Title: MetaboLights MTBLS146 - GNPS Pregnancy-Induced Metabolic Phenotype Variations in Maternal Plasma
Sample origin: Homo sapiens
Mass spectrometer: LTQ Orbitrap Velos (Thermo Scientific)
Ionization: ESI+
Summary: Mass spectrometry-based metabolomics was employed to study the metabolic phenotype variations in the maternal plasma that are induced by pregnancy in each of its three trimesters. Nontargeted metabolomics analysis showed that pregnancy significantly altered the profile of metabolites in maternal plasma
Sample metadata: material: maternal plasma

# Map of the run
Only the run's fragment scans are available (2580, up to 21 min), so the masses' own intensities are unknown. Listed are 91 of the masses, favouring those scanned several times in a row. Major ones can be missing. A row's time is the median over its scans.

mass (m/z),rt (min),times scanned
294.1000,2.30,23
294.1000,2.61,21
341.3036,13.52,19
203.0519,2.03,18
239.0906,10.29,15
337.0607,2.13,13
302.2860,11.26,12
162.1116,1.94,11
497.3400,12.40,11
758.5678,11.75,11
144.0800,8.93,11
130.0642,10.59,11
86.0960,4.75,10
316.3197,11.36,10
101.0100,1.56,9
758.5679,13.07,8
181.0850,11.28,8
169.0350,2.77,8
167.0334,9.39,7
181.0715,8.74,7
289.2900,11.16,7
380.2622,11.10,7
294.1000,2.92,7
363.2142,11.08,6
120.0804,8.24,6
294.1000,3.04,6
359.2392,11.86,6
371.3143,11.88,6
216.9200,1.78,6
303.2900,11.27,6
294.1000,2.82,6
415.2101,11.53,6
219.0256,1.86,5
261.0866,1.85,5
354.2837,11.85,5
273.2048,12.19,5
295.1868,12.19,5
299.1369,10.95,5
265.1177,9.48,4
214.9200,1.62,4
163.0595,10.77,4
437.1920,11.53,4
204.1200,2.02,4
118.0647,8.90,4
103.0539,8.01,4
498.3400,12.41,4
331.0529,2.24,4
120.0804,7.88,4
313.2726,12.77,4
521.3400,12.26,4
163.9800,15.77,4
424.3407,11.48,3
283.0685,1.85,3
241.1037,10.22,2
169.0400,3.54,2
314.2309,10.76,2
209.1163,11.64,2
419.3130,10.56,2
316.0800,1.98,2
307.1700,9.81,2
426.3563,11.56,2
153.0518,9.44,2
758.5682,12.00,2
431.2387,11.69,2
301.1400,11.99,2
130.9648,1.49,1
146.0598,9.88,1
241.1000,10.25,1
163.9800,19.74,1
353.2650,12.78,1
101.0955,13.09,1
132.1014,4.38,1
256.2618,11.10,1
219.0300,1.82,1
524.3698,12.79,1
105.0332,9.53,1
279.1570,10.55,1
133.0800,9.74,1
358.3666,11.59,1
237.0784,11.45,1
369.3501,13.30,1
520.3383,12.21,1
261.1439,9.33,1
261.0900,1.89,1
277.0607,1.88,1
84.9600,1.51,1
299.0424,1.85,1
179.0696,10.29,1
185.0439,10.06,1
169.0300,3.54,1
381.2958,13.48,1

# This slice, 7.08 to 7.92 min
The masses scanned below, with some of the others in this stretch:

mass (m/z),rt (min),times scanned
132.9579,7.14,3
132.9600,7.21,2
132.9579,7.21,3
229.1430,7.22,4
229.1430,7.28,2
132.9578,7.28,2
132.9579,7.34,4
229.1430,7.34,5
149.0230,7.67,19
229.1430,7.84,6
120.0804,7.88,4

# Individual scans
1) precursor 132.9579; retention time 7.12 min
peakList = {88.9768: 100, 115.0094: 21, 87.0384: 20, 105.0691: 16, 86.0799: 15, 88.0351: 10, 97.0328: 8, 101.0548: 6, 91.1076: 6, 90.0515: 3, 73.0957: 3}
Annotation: Reads as inorganic or metal-containing ion. A better scan would help confirm this. Estimated probability 0.73.

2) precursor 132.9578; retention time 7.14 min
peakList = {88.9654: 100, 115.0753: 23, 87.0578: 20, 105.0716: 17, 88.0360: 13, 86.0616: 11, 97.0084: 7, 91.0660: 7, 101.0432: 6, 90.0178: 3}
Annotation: Reads as inorganic or metal-containing ion. A better scan would help confirm this. Estimated probability 0.70.

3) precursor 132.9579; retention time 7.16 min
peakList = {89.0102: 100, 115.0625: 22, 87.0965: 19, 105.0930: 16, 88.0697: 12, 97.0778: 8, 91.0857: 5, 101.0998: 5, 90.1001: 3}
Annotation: Reads as inorganic or metal-containing ion. A better scan would help confirm this. Estimated probability 0.74.

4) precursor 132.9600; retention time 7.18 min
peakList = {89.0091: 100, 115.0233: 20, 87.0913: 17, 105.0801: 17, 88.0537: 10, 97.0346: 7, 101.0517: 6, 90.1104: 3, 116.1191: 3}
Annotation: Reads as inorganic or metal-containing ion. A better scan would help confirm this. Estimated probability 0.78.

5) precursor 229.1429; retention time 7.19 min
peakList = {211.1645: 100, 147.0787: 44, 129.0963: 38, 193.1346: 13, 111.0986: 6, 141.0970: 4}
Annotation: Ion formula probably C12H21O4+. A better scan would help confirm this. Some main peaks are unassigned, so the spectrum may be mixed.

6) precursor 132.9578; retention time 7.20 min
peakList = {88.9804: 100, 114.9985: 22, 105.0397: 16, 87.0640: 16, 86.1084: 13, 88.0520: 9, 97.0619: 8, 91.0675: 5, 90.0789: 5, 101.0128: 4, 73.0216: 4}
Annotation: Reads as inorganic or metal-containing ion. A better scan would help confirm this. Estimated probability 0.68.

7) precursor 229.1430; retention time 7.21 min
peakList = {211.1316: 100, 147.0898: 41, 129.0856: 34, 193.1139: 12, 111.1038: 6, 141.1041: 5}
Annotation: Ion formula probably C12H21O4+. Estimated probability 0.57.
Fragment ions:
- m/z 211.1316 C12H19O3+

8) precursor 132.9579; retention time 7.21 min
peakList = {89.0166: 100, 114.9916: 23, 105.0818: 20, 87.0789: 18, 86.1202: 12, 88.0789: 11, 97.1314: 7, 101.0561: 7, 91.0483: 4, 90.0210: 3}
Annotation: Reads as inorganic or metal-containing ion. A better scan would help confirm this. Estimated probability 0.57.

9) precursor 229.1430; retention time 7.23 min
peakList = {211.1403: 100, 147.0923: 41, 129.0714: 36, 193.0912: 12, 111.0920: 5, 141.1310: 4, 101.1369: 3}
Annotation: The ion is C12H21O4+. A better scan would help confirm this. Some main peaks are unassigned, so the spectrum may be mixed.

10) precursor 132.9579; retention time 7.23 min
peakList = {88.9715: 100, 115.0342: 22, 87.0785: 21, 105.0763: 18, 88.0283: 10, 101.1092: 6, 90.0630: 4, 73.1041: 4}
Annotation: Reads as inorganic or metal-containing ion. A better scan would help confirm this. Estimated probability 0.66.

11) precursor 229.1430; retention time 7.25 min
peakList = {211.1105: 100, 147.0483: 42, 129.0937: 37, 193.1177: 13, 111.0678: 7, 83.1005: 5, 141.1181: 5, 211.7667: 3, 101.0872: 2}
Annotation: Ion formula probably C12H21O4+. A better scan would help confirm this. Some main peaks are unassigned, so the spectrum may be mixed.

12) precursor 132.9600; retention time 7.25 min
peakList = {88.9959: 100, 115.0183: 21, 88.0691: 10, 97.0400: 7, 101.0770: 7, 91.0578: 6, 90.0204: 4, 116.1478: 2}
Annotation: Reads as inorganic or metal-containing ion. A better scan would help confirm this. Estimated probability 0.78.

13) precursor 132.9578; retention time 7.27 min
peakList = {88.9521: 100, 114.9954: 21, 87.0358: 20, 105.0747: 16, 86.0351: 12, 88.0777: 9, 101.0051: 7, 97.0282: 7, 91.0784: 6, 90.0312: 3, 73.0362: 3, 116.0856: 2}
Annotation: Reads as inorganic or metal-containing ion. A better scan would help confirm this. Estimated probability 0.71.

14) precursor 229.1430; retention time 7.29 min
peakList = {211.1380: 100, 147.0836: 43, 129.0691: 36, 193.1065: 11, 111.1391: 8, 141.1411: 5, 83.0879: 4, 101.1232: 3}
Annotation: Ion formula probably C12H21O4+. A better scan would help confirm this. Some main peaks are unassigned, so the spectrum may be mixed.

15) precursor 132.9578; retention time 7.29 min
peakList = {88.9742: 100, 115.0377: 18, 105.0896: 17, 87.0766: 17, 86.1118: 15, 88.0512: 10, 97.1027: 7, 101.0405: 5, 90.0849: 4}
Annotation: Reads as inorganic or metal-containing ion. A better scan would help confirm this. Estimated probability 0.69.

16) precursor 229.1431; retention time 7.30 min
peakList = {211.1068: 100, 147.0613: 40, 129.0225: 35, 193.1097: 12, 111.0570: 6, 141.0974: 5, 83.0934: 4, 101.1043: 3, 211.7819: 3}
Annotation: The ion is C12H21O4+. A better scan would help confirm this. Some main peaks are unassigned, so the spectrum may be mixed.

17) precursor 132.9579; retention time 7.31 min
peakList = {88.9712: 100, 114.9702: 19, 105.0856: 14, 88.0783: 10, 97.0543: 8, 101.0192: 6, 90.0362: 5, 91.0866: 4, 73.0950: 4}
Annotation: Reads as inorganic or metal-containing ion. A better scan would help confirm this. Estimated probability 0.76.

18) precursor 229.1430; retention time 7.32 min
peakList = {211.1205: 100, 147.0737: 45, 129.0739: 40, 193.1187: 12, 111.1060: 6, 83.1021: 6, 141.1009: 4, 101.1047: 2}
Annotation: The ion is C12H21O4+. A better scan would help confirm this. Some main peaks are unassigned, so the spectrum may be mixed.

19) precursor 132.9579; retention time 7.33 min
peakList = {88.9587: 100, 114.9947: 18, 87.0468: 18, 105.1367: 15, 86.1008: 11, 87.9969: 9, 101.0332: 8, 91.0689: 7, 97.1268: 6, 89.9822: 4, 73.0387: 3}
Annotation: Reads as inorganic or metal-containing ion. A better scan would help confirm this. Estimated probability 0.74.

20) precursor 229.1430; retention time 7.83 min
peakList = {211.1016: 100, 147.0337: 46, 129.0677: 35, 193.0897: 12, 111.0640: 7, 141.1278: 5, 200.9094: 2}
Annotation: Ion formula probably C12H21O4+. A better scan would help confirm this. Some main peaks are unassigned, so the spectrum may be mixed.

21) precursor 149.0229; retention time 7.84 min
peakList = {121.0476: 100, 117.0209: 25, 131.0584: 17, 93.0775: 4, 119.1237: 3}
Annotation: Ion formula probably C8H5O3+. A better scan would help confirm this. Some main peaks are unassigned, so the spectrum may be mixed.

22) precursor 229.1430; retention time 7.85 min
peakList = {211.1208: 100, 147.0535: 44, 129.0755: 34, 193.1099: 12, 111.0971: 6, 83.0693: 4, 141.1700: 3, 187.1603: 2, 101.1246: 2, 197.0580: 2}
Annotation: The ion is C12H21O4+. A better scan would help confirm this. Some main peaks are unassigned, so the spectrum may be mixed.

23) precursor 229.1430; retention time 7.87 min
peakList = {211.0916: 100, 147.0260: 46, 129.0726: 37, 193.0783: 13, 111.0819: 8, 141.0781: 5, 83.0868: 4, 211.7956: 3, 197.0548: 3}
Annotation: The ion is C12H21O4+. A better scan would help confirm this. Some main peaks are unassigned, so the spectrum may be mixed.

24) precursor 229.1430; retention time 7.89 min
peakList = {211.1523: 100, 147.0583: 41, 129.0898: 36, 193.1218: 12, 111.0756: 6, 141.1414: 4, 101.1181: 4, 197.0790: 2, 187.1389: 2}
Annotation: The ion is C12H21O4+. A better scan would help confirm this. Some main peaks are unassigned, so the spectrum may be mixed.

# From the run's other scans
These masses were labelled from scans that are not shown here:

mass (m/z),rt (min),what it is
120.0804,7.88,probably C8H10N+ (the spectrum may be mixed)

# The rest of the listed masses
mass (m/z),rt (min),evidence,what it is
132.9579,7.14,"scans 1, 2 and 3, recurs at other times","probably an inorganic or metal-containing ion (perhaps background, or a peak's tail)"
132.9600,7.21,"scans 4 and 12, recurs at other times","probably an inorganic or metal-containing ion (perhaps background, or a peak's tail)"
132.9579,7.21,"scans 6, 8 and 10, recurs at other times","probably an inorganic or metal-containing ion (perhaps background, or a peak's tail)"
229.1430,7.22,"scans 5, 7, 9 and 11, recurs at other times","tentatively C12H21O4+ (the spectrum may be mixed) (perhaps background, or a peak's tail)"
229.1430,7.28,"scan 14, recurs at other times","tentatively C12H21O4+ (the spectrum may be mixed) (perhaps background, or a peak's tail)"
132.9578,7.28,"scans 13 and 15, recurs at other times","probably an inorganic or metal-containing ion (perhaps background, or a peak's tail)"
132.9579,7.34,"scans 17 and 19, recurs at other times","probably an inorganic or metal-containing ion (perhaps background, or a peak's tail)"
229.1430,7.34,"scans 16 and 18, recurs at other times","probably C12H21O4+ (the spectrum may be mixed) (perhaps background, or a peak's tail)"
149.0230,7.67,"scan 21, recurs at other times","tentatively C8H5O3+ (the spectrum may be mixed) (perhaps background, or a peak's tail)"
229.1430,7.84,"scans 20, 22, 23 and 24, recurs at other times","tentatively C12H21O4+ (the spectrum may be mixed) (perhaps background, or a peak's tail)"